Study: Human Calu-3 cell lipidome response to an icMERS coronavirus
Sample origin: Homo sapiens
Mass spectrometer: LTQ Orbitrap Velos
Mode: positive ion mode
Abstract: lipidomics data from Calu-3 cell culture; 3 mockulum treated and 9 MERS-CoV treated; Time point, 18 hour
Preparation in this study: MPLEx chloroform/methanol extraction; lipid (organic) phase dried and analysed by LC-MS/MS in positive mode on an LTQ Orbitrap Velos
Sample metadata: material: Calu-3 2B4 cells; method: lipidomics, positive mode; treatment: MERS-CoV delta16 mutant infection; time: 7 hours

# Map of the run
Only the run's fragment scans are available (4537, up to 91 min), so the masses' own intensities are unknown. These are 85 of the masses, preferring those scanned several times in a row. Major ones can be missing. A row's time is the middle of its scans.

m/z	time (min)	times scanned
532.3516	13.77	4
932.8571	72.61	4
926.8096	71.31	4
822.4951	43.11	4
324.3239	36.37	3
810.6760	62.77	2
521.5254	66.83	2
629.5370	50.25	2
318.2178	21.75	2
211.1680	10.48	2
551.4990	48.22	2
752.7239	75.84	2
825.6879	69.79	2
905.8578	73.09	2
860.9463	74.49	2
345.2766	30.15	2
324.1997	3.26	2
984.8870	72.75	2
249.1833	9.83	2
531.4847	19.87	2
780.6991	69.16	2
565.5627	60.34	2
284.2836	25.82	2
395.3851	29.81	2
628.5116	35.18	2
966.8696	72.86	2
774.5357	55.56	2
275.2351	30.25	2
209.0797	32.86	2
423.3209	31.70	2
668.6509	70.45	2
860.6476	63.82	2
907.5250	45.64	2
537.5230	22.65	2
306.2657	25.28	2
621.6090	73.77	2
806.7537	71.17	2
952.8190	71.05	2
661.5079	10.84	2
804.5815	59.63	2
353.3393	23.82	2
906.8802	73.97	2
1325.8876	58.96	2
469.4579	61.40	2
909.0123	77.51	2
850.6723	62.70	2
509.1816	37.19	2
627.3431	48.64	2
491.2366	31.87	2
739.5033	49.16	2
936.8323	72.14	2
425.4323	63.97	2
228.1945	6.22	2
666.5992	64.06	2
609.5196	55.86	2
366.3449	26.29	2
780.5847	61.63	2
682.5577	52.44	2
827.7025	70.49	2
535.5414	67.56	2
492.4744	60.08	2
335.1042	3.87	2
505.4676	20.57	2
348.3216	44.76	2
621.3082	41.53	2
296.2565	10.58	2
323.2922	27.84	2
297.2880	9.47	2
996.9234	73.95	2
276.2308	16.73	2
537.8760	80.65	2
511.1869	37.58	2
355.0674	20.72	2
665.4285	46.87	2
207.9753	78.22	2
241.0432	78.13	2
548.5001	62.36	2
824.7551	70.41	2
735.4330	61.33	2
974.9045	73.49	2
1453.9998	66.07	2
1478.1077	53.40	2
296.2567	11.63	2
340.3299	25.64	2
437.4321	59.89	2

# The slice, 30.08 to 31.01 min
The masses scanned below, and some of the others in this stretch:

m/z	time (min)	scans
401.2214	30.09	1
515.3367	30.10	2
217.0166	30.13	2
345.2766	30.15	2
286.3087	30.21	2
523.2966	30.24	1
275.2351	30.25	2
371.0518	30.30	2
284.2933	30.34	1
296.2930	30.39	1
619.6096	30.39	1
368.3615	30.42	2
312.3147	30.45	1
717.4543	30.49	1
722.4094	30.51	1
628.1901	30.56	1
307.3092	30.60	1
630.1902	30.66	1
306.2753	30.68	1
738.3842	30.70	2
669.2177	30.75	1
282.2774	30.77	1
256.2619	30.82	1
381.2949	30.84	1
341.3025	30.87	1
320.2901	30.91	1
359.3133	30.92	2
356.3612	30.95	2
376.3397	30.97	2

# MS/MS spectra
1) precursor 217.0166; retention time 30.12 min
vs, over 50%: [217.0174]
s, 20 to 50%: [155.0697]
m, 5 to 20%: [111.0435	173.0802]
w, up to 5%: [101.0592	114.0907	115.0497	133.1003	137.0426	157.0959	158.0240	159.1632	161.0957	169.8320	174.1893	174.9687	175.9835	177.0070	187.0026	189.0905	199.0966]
Fragments with one fitting formula: 111.0435 C6H7O2+. No formula scored well. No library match.

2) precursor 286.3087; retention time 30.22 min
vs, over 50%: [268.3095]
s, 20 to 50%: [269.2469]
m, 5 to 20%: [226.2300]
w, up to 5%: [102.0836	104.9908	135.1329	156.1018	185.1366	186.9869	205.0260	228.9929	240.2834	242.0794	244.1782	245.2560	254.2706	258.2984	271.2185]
Composition C18H40NO+; not identified further. This scan alone may not settle the call.

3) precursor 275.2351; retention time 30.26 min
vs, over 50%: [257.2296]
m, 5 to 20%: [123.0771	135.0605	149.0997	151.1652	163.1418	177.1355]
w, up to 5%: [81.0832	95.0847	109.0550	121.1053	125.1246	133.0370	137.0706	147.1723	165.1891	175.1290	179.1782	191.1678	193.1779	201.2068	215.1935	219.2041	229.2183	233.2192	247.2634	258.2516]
Composition C19H31O+; not identified further. This scan alone may not settle the call. Much of the strong signal is not assigned to this ion.

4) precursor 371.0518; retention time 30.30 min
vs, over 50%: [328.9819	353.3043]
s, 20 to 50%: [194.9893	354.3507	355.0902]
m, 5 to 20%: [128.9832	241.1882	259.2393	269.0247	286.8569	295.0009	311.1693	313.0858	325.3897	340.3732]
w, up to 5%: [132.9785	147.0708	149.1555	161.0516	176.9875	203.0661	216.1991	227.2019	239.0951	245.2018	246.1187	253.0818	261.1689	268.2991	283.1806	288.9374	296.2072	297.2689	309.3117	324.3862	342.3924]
Likely metal adduct ion. This scan alone may not settle the call.

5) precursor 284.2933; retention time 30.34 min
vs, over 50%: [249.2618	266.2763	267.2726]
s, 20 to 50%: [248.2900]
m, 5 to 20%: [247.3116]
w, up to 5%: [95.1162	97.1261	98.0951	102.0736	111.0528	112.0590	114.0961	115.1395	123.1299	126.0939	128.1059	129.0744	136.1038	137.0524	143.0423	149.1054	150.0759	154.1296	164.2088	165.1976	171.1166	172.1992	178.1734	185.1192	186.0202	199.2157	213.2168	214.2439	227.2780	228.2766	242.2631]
Tentative composition C18H38NO+. Much of the strong signal is not assigned to this ion.

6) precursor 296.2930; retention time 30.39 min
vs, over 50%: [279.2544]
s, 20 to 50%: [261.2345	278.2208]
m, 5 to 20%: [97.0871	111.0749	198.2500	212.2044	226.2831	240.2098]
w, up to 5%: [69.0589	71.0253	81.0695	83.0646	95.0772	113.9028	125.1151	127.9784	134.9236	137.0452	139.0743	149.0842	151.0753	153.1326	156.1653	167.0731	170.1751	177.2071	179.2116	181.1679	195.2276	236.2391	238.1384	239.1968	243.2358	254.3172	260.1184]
Tentative composition C19H38NO+.

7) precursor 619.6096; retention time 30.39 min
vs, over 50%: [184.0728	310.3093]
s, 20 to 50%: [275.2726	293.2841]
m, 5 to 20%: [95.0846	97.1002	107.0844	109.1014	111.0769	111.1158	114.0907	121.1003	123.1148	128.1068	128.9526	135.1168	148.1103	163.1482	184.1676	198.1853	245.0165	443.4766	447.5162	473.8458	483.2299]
Possibly a dimer of the ion at 310.3093. Fragments with one fitting formula: 163.1482 C12H19+, 135.1168 C10H15+, 128.1068 C7H14NO+, 121.1003 C9H13+, 111.1158 C8H15+, 109.1014 C8H13+, 97.1002 C7H13+, 95.0846 C7H11+. No formula scored well. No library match.

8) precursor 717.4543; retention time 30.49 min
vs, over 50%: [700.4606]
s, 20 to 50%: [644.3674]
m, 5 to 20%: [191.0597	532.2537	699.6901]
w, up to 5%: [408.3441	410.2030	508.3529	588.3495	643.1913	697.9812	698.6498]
Tentative composition C42H61N4O6+. This scan alone may not settle the call.

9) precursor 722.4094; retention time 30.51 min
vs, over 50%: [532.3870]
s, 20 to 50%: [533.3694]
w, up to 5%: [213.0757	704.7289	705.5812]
Tentatively Antioxidant TH-1790, Cc1cc(C(C)(C)C)c(O)c(C)c1Cn1c(=O)n(Cc2c(C)cc(C(C)(C)C)c(O)c2C)c(=O)n(Cc2c(C)cc(C(C)(C)C)c(O)c2C)c1=O (C42H57N3O6, [M+Na]+). Likely class: Benzene and substituted derivatives. This scan alone may not settle the call.
Fragment ions: 533.3694 C32H50N2NaO3+
Chance of each structure for C42H57N3O6 [M+Na]+: 52% Antioxidant TH-1790, Cc1cc(C(C)(C)C)c(O)c(C)c1Cn1c(=O)n(Cc2c(C)cc(C(C)(C)C)c(O)c2C)c(=O)n(Cc2c(C)cc(C(C)(C)C)c(O)c2C)c1=O; 3% CCc1cc(Cn2c(=O)n(Cc3cc(CC)c(O)c(C(C)(C)C)c3)c(=O)n(Cc3cc(CC)c(O)c(C(C)(C)C)c3)c2=O)cc(C(C)(C)C)c1O; 3% CC(C)c1cc(Cn2c(=O)n(Cc3cc(C(C)C)c(O)c(C(C)C)c3)c(=O)n(Cc3cc(C(C)C)c(O)c(C(C)C)c3)c2=O)cc(C(C)C)c1O; 42% something else

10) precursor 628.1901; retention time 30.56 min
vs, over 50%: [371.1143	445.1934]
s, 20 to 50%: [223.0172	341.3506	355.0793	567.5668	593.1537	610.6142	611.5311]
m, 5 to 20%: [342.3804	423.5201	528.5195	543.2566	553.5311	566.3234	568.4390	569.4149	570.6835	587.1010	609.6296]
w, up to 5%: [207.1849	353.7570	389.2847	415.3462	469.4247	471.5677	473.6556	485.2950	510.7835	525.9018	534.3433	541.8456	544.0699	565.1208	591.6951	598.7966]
Mass differences fit H2O + NH3 to 593.1537. Candidate ion formulas, none certain: C36H31NNaO8+ 0.11. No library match.

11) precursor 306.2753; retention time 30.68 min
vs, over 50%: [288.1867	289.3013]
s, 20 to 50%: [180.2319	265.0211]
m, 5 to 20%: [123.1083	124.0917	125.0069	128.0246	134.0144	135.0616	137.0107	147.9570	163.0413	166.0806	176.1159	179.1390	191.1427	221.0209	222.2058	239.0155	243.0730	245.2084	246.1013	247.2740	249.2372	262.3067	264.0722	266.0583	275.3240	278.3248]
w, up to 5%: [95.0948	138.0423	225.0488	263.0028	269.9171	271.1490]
Tentative composition C18H37NNaO+. This ion alone may not settle the call. Much of the strong signal is not assigned to this ion.

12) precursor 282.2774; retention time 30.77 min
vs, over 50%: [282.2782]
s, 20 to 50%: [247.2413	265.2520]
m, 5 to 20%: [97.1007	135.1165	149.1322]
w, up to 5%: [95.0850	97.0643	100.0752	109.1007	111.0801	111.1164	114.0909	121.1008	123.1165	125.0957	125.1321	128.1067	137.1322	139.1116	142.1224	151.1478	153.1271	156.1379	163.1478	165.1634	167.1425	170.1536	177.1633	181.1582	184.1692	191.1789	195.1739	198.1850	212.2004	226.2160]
A weak lead: FA 18:1 amide, C18H35NO, [M+H]+.
Fragment ions: 95.0850 C7H11+; 97.0643 C6H9O+; 97.1007 C7H13+; 100.0752 C5H10NO+; 109.1007 C8H13+; 111.0801 C7H11O+; 111.1164 C8H15+; 114.0909 C6H12NO+; 121.1008 C9H13+; 123.1165 C9H15+; 125.0957 C8H13O+; 125.1321 C9H17+; 128.1067 C7H14NO+; 135.1165 C10H15+; 137.1322 C10H17+; 139.1116 C9H15O+; 142.1224 C8H16NO+; 149.1322 C11H17+; 151.1478 C11H19+; 153.1271 C10H17O+; 156.1379 C9H18NO+; 165.1634 C12H21+; 167.1425 C11H19O+; 170.1536 C10H20NO+; 181.1582 C12H21O+; 184.1692 C11H22NO+ (loss of C7H14); 195.1739 C13H23O+ (loss of C5H13N); 198.1850 C12H24NO+ (loss of C6H12); 212.2004 C13H26NO+ (loss of C5H10); 226.2160 C14H28NO+ (loss of C4H8); 247.2413 C18H31+ (loss of H2O + NH3); 265.2520 C18H33O+ (loss of NH3); 282.2782 precursor

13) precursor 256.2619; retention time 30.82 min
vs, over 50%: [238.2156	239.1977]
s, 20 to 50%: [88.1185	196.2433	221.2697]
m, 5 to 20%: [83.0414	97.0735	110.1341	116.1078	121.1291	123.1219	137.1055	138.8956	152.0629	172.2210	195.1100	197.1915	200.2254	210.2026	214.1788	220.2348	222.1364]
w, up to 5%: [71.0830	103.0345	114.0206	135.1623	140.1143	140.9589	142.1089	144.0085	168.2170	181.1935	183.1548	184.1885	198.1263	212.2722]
Tentative composition C16H34NO+. Much of the strong signal is not assigned to this ion.

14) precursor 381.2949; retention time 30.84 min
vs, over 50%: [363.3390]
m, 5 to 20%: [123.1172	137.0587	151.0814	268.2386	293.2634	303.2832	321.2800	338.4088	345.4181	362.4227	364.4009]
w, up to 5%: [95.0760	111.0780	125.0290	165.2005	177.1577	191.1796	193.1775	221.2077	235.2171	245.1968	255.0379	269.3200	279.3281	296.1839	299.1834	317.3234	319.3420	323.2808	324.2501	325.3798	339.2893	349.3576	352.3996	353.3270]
Composition C21H42NaO4+; not identified further. This ion alone may not settle the call.

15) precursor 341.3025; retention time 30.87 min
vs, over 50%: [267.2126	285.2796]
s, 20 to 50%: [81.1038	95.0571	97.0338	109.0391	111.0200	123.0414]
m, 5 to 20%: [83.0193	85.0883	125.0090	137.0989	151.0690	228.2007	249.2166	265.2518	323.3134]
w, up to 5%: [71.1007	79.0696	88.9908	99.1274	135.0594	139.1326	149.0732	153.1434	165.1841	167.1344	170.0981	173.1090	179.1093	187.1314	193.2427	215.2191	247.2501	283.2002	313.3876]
Composition C21H41O3+; not identified further. This scan alone may not settle the call. Much of the strong signal is not assigned to this ion.

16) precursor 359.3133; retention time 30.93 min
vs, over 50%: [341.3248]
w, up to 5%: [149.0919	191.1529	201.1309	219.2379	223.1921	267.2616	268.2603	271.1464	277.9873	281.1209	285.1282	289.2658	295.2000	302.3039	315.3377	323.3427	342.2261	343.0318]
Composition C21H43O4+; not identified further. This scan alone may not settle the call. Much of the strong signal is not assigned to this ion.

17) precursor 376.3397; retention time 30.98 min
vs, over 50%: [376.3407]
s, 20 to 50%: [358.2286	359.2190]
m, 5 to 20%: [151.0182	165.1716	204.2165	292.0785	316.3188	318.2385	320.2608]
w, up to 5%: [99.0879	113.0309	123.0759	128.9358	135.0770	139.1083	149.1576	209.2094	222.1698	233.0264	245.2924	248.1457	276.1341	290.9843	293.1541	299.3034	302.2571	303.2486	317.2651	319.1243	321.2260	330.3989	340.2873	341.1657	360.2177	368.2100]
Tentative composition C21H46NO4+. This scan alone may not settle the call.

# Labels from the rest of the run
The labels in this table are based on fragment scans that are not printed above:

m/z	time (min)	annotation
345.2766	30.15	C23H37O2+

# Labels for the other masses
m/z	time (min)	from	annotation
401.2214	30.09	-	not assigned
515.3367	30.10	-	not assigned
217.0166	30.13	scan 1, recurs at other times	not assigned (perhaps background, or a peak's tail)
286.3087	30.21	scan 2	probably C18H40NO+
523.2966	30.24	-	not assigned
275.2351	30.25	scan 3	probably C19H31O+ (the spectrum may be mixed)
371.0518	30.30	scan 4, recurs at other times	probably a metal adduct ion (perhaps background, or a peak's tail)
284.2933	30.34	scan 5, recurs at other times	tentatively C18H38NO+ (the spectrum may be mixed) (perhaps background, or a peak's tail)
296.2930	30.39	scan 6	tentatively C19H38NO+
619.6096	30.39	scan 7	not assigned
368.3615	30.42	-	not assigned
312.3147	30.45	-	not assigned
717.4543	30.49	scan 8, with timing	probably [M+NH4]+ of the molecule that gives 722.4094 (tentatively Antioxidant TH-1790), usually a lab contaminant
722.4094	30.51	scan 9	tentatively Antioxidant TH-1790, C42H57N3O6 [M+Na]+, usually a lab contaminant
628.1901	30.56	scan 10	not assigned
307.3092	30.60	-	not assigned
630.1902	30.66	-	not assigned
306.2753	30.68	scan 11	tentatively C18H37NNaO+ (the spectrum may be mixed)
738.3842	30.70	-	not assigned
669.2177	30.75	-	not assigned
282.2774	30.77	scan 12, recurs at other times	tentatively FA 18:1 amide, C18H35NO [M+H]+, usually a lab contaminant (perhaps background, or a peak's tail)
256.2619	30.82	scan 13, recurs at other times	tentatively C16H34NO+ (the spectrum may be mixed) (perhaps background, or a peak's tail)
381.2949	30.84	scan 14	probably C21H42NaO4+
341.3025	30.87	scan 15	probably C21H41O3+ (the spectrum may be mixed)
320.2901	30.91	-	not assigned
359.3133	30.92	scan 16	probably C21H43O4+ (the spectrum may be mixed)
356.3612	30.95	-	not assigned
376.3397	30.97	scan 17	tentatively C21H46NO4+

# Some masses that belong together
- At 30.51 min, 2 masses probably come from one molecule, tentatively Antioxidant TH-1790 (C42H57N3O6), usually a lab contaminant: 722.4094 [M+Na]+ and 717.4543 [M+NH4]+.